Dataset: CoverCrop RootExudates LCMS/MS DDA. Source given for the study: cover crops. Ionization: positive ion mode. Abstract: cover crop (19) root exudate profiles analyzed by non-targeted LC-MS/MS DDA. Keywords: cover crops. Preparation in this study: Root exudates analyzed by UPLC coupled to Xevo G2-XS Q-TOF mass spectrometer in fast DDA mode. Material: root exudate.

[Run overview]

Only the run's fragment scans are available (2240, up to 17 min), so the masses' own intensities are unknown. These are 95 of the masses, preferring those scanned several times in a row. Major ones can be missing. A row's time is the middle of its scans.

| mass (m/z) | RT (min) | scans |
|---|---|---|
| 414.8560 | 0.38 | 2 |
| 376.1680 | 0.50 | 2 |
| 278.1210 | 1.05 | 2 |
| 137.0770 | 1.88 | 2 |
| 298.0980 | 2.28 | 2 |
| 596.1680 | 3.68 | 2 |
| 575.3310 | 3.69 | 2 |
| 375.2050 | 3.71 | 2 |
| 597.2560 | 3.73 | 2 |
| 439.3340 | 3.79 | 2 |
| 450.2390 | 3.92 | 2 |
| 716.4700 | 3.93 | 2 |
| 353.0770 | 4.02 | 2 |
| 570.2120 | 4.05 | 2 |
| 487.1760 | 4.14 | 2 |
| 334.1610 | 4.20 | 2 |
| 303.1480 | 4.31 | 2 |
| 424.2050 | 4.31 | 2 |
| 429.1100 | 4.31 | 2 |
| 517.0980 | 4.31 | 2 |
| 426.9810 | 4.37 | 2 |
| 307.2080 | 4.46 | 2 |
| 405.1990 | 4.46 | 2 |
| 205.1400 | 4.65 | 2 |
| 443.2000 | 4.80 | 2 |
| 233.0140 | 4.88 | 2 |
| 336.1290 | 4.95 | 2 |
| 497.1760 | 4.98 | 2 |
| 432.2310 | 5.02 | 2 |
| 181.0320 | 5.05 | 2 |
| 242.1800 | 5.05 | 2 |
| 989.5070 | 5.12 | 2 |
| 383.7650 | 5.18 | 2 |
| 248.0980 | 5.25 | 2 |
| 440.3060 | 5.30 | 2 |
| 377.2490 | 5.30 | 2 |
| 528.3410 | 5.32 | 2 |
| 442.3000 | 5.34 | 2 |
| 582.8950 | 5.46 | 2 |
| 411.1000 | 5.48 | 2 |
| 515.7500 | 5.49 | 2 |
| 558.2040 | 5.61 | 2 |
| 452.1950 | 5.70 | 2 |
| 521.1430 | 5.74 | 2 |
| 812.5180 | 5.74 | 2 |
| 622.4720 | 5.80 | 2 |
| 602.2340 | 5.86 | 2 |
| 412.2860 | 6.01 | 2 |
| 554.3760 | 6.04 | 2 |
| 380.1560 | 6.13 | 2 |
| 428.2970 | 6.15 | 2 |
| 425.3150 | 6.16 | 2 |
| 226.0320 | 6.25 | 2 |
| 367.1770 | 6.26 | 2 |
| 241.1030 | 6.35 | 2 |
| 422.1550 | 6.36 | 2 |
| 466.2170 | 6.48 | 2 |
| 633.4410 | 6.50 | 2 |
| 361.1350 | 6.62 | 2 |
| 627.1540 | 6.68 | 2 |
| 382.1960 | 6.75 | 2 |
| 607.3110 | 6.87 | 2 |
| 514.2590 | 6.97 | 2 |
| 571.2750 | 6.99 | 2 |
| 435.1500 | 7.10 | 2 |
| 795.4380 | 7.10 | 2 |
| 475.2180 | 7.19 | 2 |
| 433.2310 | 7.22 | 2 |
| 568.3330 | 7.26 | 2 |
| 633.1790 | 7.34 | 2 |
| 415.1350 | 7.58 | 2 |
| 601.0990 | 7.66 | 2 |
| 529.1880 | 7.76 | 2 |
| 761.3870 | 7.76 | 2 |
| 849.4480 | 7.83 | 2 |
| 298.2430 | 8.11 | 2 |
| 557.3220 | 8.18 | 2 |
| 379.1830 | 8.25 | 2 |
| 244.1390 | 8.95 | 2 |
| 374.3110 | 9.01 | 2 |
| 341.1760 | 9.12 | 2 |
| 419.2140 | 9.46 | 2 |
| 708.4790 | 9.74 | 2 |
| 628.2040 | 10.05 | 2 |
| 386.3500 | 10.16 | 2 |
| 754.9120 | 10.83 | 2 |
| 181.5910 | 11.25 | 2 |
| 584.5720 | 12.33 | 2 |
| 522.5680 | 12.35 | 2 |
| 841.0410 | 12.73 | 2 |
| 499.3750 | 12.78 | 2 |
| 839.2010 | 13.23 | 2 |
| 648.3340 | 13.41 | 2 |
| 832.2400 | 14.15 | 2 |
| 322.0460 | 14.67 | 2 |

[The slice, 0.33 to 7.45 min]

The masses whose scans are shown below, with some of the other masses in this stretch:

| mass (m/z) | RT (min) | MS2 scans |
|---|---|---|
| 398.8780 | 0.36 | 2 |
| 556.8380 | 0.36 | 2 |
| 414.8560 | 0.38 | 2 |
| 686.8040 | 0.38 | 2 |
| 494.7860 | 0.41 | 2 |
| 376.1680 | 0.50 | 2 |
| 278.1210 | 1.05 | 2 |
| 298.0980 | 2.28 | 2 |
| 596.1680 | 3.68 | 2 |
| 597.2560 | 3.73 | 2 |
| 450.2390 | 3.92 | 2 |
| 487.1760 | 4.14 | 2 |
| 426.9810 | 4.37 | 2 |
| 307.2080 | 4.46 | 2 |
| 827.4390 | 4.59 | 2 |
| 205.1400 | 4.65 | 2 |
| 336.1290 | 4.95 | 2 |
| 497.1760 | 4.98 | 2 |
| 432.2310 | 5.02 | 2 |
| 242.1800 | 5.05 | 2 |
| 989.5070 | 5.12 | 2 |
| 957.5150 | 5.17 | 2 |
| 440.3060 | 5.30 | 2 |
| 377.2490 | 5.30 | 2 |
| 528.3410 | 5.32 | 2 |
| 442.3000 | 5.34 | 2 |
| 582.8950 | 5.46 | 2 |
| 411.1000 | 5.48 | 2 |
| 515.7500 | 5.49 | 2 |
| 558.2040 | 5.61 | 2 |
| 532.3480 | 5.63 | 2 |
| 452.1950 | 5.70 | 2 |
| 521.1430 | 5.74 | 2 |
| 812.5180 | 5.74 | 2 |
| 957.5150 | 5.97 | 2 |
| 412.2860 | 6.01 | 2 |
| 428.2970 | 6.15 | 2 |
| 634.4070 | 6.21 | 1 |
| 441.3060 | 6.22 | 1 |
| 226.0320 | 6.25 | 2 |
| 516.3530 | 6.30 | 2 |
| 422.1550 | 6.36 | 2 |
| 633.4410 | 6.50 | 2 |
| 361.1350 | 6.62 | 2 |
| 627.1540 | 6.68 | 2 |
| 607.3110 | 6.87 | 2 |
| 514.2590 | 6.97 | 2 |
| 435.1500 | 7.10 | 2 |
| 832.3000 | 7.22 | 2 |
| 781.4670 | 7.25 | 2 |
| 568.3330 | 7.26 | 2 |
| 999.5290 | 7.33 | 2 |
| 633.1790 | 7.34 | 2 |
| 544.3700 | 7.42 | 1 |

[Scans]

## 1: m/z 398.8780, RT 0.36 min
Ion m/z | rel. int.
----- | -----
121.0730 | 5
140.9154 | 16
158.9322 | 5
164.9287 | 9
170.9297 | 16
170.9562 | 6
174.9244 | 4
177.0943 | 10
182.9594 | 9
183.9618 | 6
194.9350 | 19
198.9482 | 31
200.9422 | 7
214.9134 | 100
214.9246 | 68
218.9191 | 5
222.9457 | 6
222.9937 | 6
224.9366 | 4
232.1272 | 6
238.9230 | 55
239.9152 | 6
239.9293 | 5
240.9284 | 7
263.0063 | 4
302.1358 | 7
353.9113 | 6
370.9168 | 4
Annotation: Likely inorganic or metal-containing ion.

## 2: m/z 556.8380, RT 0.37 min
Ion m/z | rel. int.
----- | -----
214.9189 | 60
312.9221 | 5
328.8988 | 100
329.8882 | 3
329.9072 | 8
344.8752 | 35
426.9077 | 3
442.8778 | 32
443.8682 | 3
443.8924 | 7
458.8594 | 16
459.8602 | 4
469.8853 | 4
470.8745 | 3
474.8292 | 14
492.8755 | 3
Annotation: Likely inorganic or metal-containing ion.

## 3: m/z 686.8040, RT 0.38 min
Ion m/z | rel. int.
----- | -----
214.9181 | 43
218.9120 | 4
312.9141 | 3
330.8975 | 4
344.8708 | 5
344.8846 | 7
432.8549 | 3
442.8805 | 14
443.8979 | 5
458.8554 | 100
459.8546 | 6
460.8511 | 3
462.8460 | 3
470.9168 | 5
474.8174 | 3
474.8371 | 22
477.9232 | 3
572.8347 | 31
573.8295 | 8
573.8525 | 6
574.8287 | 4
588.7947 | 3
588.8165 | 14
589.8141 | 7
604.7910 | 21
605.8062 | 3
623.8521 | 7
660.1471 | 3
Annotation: Likely inorganic or metal-containing ion.

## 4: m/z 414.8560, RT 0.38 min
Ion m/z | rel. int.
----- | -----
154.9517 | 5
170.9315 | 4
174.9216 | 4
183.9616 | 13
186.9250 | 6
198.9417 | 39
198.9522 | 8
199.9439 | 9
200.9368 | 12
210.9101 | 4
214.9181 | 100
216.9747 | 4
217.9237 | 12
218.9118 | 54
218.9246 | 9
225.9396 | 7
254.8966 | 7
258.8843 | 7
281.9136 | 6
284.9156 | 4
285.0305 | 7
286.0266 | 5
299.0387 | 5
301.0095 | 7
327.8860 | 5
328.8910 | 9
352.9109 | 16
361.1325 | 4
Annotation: Likely inorganic or metal-containing ion.

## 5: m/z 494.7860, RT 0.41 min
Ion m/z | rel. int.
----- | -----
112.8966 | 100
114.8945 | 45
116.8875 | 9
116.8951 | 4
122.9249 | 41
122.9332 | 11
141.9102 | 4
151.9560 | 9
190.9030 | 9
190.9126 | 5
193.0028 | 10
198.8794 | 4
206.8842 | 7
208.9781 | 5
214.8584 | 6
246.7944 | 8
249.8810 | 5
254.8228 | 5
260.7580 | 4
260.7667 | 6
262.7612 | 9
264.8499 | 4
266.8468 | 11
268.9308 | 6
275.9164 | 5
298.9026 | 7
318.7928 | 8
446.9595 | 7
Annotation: Likely inorganic or metal-containing ion.

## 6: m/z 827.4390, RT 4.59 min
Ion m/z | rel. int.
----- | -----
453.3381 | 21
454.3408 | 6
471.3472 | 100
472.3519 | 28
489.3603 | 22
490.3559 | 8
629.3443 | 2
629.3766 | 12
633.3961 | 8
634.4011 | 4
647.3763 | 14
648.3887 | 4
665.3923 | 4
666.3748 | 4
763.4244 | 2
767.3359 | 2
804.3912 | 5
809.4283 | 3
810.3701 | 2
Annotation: Tentative composition C42H67O16+.
Fragment ions:
- 471.3472 C30H47O4+
- 489.3603 C30H49O5+
- 629.3766 C29H57O14+
- 633.3961 C36H57O9+
- 647.3763 C36H55O10+
- 665.3923 C36H57O11+

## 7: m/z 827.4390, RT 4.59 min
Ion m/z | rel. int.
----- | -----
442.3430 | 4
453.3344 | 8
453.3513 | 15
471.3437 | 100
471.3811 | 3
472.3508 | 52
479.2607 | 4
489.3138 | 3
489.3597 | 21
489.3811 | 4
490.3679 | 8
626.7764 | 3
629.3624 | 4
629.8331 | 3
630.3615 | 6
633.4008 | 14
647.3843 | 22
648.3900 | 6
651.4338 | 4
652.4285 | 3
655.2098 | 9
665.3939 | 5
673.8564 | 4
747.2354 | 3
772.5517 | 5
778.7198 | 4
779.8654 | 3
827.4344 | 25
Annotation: Tentative composition C42H67O16+.
Fragment ions:
- 453.3344 C30H45O3+
- 453.3513 C34H45+
- 471.3437 C30H47O4+
- 489.3597 C30H49O5+
- 827.4344 C42H67O16+ (precursor)

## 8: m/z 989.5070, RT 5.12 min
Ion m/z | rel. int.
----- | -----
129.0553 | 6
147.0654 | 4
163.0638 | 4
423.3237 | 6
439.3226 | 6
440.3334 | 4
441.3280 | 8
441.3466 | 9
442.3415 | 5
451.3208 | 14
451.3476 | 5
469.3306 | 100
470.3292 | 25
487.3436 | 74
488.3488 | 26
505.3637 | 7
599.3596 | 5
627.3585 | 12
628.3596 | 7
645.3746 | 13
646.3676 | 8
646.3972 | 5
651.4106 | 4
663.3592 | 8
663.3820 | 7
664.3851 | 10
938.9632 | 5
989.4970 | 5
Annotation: Tentative composition C52H77O18+.
Fragment ions:
- 129.0553 C6H9O3+
- 147.0654 C6H11O4+
- 423.3237 C29H43O2+
- 451.3208 C30H43O3+
- 469.3306 C30H45O4+
- 487.3436 C30H47O5+
- 505.3637 C34H49O3+
- 651.4106 C36H59O10+
- 663.3820 C29H59O16+

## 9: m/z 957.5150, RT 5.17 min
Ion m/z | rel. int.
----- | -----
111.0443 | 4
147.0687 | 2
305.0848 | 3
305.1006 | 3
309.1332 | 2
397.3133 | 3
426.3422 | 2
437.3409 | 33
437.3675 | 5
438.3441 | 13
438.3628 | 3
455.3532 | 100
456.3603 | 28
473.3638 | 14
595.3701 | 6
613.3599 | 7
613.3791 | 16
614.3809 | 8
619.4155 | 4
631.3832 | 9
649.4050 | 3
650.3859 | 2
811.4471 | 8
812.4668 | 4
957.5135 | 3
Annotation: Ion C48H77O19+, likely [M+H]+ of C48H76O19; structure open.
Fragment ions:
- 437.3409 C30H45O2+
- 455.3532 C30H47O3+
- 473.3638 C30H49O4+
- 595.3701 C29H55O12+
- 613.3599 C32H53O11+
- 631.3832 C36H55O9+
- 811.4471 C42H67O15+
- 957.5135 C48H77O19+ (precursor)

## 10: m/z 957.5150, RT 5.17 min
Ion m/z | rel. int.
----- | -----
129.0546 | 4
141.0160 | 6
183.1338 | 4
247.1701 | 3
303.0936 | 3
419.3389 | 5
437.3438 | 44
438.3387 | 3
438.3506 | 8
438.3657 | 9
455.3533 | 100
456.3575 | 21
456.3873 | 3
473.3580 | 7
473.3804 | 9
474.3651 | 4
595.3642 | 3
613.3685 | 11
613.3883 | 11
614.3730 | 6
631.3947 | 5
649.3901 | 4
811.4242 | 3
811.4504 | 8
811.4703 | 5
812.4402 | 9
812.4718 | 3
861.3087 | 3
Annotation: Ion C48H77O19+, likely [M+H]+ of C48H76O19; structure open.
Fragment ions:
- 419.3389 C23H47O6+
- 455.3533 C30H47O3+
- 473.3580 C30H49O4+
- 613.3685 C36H53O8+
- 631.3947 C29H59O14+
- 811.4504 C42H67O15+

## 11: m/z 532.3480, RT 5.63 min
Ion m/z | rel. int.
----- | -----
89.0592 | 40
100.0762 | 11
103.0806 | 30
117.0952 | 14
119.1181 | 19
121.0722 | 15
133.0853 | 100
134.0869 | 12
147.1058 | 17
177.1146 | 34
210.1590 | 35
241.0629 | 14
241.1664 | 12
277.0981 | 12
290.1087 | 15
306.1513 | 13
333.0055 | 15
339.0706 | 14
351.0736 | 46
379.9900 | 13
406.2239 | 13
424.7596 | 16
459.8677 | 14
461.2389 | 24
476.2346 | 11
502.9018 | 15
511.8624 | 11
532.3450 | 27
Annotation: Tentative composition C27H50NO9+.

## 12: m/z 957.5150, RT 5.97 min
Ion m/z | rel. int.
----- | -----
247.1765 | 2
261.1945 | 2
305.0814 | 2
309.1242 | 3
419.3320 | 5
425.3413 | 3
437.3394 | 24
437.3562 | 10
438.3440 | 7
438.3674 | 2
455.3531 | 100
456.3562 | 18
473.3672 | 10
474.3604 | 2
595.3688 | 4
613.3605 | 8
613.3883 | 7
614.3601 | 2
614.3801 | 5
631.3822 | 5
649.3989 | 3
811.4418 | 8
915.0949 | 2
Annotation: Ion C48H77O19+, likely [M+H]+ of C48H76O19; structure open.
Fragment ions:
- 419.3320 C30H43O+
- 437.3394 C30H45O2+
- 455.3531 C30H47O3+
- 473.3672 C30H49O4+
- 613.3605 C32H53O11+
- 631.3822 C36H55O9+
- 811.4418 C42H67O15+

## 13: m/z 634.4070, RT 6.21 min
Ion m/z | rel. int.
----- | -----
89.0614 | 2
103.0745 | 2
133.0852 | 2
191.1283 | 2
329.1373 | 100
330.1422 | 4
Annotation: Tentative composition C36H57O9+. The selected precursor is its M+1 isotope peak.

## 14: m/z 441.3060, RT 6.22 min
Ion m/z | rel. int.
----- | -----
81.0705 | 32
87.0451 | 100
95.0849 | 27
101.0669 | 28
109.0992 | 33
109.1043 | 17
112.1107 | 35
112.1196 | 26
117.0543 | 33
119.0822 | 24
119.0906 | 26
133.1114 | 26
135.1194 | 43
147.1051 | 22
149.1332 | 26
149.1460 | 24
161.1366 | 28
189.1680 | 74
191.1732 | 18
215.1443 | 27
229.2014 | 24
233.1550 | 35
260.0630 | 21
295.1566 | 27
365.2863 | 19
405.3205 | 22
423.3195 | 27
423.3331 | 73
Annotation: Tentative composition C22H41N4O5+. This spectrum alone may not be enough to confirm it.

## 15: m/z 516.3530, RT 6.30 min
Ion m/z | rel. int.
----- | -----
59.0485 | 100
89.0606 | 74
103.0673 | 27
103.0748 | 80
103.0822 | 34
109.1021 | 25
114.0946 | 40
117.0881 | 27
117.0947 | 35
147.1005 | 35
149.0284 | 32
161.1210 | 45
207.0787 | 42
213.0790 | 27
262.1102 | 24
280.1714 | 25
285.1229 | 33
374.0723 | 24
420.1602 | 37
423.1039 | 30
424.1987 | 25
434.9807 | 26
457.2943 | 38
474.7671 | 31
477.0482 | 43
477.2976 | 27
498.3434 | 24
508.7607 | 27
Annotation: Tentative composition C27H50NO8+.

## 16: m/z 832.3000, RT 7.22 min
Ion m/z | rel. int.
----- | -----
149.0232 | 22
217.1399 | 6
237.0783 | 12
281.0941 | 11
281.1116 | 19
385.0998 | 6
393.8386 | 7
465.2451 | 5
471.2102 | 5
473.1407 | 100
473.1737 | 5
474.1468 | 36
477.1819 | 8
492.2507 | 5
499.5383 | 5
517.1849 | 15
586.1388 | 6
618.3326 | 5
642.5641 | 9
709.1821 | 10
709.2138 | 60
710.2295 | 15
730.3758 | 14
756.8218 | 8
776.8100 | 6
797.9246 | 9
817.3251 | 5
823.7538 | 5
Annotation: Tentative composition C40H50NO18+. A better scan would help confirm this.
Fragment ions:
- 149.0232 C8H5O3+
- 281.0941 C21H13O+
- 473.1407 C24H25O10+
- 477.1819 C17H33O15+
- 517.1849 C30H29O8+
- 586.1388 C24H28NO16+
- 710.2295 C32H40NO17+

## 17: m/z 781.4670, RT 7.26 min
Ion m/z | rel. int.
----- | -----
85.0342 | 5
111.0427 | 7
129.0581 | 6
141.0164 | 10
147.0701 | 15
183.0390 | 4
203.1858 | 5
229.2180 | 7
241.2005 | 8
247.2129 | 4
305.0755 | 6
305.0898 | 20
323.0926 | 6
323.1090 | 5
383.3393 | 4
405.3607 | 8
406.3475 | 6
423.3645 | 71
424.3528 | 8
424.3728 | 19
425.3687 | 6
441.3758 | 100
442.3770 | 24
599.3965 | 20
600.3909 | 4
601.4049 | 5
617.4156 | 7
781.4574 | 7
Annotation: Tentative composition C42H69O13+. A better scan would help confirm this.
Fragment ions:
- 111.0427 C6H7O2+
- 229.2180 C14H29O2+
- 305.0898 C12H17O9+
- 323.0926 C19H15O5+
- 323.1090 C23H15O2+
- 405.3607 C23H49O5+
- 423.3645 C30H47O+
- 441.3758 C30H49O2+
- 601.4049 C36H57O7+

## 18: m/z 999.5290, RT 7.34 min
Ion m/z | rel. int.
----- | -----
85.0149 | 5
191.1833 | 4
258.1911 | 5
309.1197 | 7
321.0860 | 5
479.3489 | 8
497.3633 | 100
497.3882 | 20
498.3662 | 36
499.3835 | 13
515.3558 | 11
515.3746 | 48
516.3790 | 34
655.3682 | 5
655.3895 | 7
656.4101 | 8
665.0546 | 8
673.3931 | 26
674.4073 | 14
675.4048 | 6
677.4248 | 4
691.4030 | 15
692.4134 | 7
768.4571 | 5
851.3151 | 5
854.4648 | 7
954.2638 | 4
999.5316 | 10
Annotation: Tentative composition C52H80NaO17+.
Fragment ions:
- 309.1197 C12H21O9+
- 497.3882 C29H53O6+
- 999.5316 C52H80NaO17+ (precursor)

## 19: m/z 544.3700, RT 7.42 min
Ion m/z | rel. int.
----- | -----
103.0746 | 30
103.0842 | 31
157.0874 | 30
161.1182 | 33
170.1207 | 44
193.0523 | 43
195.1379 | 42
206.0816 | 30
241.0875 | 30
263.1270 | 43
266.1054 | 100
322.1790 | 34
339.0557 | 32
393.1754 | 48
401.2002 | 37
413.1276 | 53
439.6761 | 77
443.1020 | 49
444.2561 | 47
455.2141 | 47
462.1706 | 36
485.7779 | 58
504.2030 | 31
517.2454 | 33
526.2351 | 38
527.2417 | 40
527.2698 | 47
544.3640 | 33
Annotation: Tentative composition C25H54NO11+. This spectrum alone may not be enough to confirm it.

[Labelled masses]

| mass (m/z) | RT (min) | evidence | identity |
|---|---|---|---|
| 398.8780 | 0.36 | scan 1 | probably an inorganic or metal-containing ion |
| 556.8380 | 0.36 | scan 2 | probably an inorganic or metal-containing ion |
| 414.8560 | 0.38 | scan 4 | probably an inorganic or metal-containing ion |
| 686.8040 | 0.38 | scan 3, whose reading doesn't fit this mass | unlabelled |
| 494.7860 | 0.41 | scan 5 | probably an inorganic or metal-containing ion |
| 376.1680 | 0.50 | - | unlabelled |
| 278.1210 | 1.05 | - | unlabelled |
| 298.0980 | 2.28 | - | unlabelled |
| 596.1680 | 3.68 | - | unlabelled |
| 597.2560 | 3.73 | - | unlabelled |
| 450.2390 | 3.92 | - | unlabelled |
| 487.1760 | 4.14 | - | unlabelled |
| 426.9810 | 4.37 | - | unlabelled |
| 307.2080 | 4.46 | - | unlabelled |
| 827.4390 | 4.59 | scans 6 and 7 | tentatively C42H67O16+ |
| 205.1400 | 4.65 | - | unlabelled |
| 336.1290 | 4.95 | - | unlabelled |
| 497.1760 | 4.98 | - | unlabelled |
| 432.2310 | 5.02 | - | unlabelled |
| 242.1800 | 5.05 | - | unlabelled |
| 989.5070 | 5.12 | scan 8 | tentatively C52H77O18+ |
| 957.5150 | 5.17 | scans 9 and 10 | probably C48H76O19 [M+H]+ |
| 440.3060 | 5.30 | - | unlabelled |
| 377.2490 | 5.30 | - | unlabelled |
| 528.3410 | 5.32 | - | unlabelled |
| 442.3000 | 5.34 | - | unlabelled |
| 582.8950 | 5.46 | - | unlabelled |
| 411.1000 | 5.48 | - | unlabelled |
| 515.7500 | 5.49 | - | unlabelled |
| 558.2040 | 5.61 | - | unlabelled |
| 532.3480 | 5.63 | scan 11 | tentatively C27H50NO9+ |
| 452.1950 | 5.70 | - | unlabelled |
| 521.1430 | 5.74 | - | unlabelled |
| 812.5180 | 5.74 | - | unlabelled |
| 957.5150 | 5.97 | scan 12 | probably C48H76O19 [M+H]+ |
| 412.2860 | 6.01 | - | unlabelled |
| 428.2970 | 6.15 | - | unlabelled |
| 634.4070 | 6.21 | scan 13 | perhaps an isotope peak of C36H57O9+ |
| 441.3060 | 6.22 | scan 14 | tentatively C22H41N4O5+ |
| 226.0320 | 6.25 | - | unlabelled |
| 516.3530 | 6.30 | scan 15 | tentatively C27H50NO8+ |
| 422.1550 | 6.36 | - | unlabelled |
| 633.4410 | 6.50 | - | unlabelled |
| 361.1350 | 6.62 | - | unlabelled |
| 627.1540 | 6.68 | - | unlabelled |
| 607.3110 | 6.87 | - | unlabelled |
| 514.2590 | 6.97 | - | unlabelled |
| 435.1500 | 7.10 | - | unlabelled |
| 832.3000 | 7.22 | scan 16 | tentatively C40H50NO18+ |
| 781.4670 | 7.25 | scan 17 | tentatively C42H69O13+ |
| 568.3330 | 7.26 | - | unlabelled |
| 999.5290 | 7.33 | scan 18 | tentatively C52H80NaO17+ |
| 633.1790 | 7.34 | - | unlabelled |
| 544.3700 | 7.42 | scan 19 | tentatively C25H54NO11+ |